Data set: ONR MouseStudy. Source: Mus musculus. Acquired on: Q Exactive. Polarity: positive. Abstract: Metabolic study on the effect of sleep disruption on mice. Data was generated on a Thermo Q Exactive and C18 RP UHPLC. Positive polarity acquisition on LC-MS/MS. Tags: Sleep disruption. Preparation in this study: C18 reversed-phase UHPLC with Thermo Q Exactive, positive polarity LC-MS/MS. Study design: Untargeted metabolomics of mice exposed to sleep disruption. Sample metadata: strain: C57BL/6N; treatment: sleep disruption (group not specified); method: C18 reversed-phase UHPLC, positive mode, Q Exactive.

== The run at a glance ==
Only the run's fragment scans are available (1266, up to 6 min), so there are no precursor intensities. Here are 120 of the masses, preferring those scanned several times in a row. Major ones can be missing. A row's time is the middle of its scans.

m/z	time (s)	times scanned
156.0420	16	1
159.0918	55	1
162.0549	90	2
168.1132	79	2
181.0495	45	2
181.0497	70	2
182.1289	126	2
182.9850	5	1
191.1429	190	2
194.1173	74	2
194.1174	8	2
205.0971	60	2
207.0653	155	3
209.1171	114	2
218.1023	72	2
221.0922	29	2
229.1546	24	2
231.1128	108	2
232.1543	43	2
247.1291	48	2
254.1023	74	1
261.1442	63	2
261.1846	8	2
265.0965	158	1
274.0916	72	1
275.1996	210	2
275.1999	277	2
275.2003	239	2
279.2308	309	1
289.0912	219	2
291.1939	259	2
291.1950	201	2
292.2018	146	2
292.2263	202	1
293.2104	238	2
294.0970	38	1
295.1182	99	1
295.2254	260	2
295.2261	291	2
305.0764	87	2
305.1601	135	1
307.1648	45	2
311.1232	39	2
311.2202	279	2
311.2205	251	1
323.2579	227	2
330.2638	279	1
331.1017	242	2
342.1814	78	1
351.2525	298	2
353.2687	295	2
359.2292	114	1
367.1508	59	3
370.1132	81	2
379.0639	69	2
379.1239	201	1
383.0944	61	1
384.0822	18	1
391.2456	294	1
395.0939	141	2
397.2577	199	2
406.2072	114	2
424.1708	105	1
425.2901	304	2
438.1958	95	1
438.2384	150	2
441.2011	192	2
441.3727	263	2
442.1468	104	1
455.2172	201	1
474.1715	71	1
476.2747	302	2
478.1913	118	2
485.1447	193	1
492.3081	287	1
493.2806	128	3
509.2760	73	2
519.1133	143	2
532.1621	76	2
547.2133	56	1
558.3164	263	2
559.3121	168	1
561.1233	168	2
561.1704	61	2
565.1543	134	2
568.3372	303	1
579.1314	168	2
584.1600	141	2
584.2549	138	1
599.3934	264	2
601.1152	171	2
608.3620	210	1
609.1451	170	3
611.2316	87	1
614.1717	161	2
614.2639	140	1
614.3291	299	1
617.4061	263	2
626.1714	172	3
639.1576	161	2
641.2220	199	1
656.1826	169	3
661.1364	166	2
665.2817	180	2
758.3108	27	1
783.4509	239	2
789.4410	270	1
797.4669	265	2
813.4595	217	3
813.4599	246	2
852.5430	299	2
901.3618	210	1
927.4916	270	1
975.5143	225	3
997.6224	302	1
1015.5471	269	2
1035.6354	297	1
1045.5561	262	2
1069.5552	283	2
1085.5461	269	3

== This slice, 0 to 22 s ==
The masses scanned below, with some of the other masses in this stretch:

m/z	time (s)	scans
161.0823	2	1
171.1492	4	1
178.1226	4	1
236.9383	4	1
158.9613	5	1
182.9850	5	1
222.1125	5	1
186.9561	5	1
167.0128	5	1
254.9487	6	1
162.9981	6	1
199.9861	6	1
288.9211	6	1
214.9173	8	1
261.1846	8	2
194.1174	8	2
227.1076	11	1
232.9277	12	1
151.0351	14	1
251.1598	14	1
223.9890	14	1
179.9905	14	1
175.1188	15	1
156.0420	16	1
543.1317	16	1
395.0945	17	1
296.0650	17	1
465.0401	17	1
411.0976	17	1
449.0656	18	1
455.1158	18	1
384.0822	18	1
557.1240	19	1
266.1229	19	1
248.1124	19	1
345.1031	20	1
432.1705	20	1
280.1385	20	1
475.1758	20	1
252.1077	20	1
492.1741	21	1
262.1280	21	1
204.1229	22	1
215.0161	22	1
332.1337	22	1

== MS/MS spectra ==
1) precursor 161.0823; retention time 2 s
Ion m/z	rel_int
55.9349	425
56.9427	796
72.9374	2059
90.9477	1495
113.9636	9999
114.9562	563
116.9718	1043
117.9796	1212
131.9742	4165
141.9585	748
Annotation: Reads as inorganic or metal-containing ion. (p = 0.80)

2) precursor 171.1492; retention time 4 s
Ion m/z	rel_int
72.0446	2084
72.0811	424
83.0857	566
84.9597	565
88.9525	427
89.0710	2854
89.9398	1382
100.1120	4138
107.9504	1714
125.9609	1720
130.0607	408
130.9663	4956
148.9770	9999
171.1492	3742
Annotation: Peaks explained: 100.1120 C6H14N+, 89.0710 C3H9N2O+. Ion C9H19N2O+, likely [M+H]+ of C9H18N2O; structure open. Much of the strong signal is not assigned to this ion.

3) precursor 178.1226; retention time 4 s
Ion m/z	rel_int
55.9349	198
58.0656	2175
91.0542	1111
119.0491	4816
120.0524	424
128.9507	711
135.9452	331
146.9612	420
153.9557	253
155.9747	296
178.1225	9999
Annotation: Mass differences fit C3H9N to 119.0491. Peaks explained: 119.0491 C8H7O+, 91.0542 C7H7+, 58.0656 C3H8N+. [M]+ of C11H16NO; a weak lead is trimethyl(phenacyl)azanium, C[N+](C)(C)CC(=O)c1ccccc1 or something close to it. (p = 0.51).
Ranked candidates for C11H16NO [M]+:
- trimethyl(phenacyl)azanium, C[N+](C)(C)CC(=O)c1ccccc1 (44%)
- something else (56%)

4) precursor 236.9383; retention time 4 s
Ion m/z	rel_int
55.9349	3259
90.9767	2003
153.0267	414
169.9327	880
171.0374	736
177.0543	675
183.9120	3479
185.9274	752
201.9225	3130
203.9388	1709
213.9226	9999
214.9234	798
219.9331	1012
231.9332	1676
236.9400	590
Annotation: Reads as inorganic or metal-containing ion. (p = 0.80)

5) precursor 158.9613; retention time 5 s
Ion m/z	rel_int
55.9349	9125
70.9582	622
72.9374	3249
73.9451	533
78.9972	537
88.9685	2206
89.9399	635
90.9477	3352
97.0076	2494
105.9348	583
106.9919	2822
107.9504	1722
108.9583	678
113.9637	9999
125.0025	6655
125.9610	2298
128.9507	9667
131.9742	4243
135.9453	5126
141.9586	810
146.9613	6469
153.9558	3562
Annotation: Reads as salt cluster ion. (p = 0.80)

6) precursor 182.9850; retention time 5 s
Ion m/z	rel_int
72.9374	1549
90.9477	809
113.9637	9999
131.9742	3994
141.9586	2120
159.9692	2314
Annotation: Reads as inorganic or metal-containing ion. (p = 0.80)

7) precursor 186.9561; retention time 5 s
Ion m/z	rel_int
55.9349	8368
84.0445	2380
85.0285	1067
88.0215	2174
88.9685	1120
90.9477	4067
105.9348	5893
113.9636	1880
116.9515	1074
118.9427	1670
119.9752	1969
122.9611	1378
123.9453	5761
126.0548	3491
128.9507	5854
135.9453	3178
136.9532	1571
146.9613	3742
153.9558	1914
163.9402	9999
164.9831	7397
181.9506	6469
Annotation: Reads as inorganic or metal-containing ion. (p = 0.80)

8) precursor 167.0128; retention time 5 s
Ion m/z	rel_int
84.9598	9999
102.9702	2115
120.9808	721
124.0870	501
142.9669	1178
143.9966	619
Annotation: Reads as calcium adduct ion (CaC5H7N2O2+). (p = 0.86)

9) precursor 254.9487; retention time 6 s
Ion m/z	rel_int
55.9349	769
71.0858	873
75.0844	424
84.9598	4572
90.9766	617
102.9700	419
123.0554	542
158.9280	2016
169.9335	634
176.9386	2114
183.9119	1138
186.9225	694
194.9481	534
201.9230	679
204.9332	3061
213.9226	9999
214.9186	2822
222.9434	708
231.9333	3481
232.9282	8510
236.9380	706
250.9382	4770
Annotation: Reads as inorganic or metal-containing ion. (p = 0.80)

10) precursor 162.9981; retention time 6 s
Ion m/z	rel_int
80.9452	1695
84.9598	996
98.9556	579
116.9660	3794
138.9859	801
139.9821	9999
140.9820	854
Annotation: Reads as inorganic or metal-containing ion. (p = 0.80)

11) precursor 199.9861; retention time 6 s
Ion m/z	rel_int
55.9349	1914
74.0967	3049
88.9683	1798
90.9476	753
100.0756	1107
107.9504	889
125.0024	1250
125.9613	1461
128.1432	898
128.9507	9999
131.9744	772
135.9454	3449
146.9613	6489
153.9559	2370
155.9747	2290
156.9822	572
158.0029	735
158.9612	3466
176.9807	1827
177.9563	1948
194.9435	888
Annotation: Reads as inorganic or metal-containing ion. (p = 0.80)

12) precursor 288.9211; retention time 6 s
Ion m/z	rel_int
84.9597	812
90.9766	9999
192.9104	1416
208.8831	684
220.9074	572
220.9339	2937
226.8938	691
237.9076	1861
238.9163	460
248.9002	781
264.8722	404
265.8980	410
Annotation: Reads as inorganic or metal-containing ion. (p = 0.80)

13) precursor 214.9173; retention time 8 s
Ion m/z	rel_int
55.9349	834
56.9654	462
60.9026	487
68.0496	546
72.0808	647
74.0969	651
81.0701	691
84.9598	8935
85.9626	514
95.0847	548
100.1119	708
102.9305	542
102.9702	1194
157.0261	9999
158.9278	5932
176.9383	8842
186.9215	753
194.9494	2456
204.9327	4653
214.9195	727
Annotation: Reads as inorganic or metal-containing ion. (p = 0.80)

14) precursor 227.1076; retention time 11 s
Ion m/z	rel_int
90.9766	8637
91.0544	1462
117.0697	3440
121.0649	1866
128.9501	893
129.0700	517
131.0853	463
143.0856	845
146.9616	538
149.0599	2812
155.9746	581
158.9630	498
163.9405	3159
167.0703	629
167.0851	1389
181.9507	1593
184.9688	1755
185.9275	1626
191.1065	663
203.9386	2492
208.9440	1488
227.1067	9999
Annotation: Mass differences fit C6H6 to 149.0599. Ion formula probably C15H15O2+. This spectrum alone may not be enough to confirm it.

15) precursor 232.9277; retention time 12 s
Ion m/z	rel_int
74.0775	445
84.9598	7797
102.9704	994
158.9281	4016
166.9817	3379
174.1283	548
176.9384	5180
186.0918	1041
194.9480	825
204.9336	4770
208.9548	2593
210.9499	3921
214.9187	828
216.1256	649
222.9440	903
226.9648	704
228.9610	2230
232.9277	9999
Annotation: Reads as inorganic or metal-containing ion. (p = 0.80)

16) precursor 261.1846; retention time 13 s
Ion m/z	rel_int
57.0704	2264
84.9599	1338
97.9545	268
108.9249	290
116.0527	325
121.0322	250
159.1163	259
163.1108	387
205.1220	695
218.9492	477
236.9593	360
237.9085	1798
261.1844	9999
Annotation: Mass differences fit C4H8 to 205.1220. Assigned product ions: 205.1220 C13H17O2+, 163.1108 C11H15O+, 159.1163 C12H15+, 57.0704 C4H9+. Ion formula probably C17H25O2+.

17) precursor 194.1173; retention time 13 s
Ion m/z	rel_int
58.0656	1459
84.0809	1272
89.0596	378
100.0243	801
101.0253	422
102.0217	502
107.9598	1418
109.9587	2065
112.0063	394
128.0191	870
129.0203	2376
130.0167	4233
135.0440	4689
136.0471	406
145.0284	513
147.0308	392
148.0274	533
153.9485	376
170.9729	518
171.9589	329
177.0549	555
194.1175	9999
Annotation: Mass differences fit C3H9N to 135.0440. Ion C11H16NO2+, likely [M+H]+ of C11H15NO2; structure open.

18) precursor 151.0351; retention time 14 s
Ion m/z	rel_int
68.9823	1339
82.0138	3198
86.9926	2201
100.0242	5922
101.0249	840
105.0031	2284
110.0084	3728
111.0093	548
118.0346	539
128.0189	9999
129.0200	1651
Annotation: Reads as magnesium adduct ion (MgC5H7N2O2+). (p = 0.79)

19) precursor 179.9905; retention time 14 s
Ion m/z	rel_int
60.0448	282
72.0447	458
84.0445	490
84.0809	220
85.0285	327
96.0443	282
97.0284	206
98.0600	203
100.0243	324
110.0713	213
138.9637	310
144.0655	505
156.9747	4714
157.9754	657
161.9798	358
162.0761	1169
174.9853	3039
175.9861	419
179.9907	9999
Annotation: Ion formula probably C5H3NNaO5+. May be an in-source fragment.

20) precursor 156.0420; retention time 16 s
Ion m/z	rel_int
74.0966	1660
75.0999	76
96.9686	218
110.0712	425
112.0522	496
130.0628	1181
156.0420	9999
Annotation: Mass differences fit CO2 to 112.0522, C3H9N to 96.9686.

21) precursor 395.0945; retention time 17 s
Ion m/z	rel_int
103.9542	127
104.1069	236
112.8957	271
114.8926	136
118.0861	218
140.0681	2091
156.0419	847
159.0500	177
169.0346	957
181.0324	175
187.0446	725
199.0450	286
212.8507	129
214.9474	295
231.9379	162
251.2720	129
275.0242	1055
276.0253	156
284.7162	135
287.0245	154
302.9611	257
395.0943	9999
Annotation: Fragments with one fitting formula: 118.0861 C5H12NO2+, 104.1069 C5H14NO+.

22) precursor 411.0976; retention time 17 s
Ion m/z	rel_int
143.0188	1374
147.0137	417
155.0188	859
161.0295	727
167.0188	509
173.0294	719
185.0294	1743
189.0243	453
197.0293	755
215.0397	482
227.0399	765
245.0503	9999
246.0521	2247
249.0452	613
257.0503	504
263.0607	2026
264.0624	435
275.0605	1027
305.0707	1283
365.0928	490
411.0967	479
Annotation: Candidate ion formulas, none certain: C16H19N4O7S+ 0.08.

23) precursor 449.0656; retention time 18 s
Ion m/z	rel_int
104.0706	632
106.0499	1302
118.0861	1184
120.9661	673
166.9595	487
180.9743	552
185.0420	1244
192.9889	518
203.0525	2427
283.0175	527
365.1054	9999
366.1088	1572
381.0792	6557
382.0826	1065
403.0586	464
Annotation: Fragments with one fitting formula: 118.0861 C5H12NO2+, 106.0499 C3H8NO3+, 104.0706 C4H10NO2+.

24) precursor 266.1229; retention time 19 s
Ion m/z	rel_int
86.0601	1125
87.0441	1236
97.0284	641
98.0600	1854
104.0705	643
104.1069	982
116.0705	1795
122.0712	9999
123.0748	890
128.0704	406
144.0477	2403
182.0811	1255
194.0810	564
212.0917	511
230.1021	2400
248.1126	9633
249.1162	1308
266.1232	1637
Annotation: Mass differences fit H2O to 248.1126, 2 H2O to 230.1021, C6H12O6 to 86.0601. Fragment formulas: 248.1126 C10H18NO6+, 230.1021 C10H16NO5+, 182.0811 C9H12NO3+, 116.0705 C5H10NO2+, 98.0600 C5H8NO+, 87.0441 C4H7O2+. The ion is C10H20NO7+. (p = 1.00) Class: Carboxylic acids and derivatives.

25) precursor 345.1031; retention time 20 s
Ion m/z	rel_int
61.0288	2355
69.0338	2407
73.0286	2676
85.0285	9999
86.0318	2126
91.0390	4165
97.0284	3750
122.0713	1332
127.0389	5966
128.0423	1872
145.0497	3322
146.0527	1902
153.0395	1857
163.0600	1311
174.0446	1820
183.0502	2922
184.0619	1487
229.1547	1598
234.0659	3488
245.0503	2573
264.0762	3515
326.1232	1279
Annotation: Mass differences fit C6H10O5 to 183.0502. Fragments with one fitting formula: 91.0390 C3H7O3+, 85.0285 C4H5O2+, 73.0286 C3H5O2+, 69.0338 C4H5O+, 61.0288 C2H5O2+.

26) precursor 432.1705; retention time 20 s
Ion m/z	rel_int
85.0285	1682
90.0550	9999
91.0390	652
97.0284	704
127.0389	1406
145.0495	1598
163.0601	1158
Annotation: Ion formula probably C15H30NO13+. (p = 0.58)

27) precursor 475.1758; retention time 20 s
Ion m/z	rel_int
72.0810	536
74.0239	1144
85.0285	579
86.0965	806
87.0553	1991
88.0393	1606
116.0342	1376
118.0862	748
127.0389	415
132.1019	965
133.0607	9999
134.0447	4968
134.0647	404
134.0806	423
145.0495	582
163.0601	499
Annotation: Fragments with one fitting formula: 116.0342 C4H6NO3+, 88.0393 C3H6NO2+, 87.0553 C3H7N2O+, 86.0965 C5H12N+, 74.0239 C2H4NO2+.

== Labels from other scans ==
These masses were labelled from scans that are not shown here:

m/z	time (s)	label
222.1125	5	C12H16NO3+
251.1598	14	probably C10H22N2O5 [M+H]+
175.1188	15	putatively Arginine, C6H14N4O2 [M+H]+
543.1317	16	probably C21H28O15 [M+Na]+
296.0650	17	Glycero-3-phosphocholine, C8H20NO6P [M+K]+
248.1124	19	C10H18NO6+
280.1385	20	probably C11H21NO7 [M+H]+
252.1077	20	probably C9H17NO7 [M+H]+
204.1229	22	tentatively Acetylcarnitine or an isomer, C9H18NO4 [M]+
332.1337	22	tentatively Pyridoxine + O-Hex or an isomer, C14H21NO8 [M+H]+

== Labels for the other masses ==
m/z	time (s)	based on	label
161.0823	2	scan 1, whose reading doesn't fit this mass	no label
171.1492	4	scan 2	probably C9H18N2O [M+H]+ (the spectrum may be mixed)
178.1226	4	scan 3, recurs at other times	tentatively trimethyl(phenacyl)azanium or an isomer, C11H16NO [M]+ (perhaps background, or a peak's tail)
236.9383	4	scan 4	probably an inorganic or metal-containing ion
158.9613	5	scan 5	probably a salt cluster ion
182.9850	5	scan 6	probably an inorganic or metal-containing ion
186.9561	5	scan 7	probably an inorganic or metal-containing ion
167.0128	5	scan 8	probably a calcium adduct ion
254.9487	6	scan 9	probably an inorganic or metal-containing ion
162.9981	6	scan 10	probably an inorganic or metal-containing ion
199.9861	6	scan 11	probably an inorganic or metal-containing ion
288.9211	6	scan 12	probably an inorganic or metal-containing ion
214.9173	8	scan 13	probably an inorganic or metal-containing ion
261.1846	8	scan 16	tentatively C17H25O2+
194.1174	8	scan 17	probably C11H15NO2 [M+H]+
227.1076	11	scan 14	tentatively C15H15O2+
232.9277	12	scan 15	probably an inorganic or metal-containing ion
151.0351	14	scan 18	probably a magnesium adduct ion
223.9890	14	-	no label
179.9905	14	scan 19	tentatively C5H3NNaO5+
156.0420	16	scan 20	no label
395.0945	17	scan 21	no label
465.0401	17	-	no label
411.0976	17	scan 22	no label
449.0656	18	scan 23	no label
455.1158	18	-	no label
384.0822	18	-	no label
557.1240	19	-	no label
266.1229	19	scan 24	C10H20NO7+
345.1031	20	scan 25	no label
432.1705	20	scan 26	tentatively C15H30NO13+
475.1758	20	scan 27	no label
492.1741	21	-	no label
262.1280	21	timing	probably [M+H-H2O]+ of the molecule that gives 280.1385 (C11H21NO7)
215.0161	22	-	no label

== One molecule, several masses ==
- At 20 s, 2 masses probably come from one molecule, C11H21NO7: 280.1385 [M+H]+ and 262.1280 [M+H-H2O]+.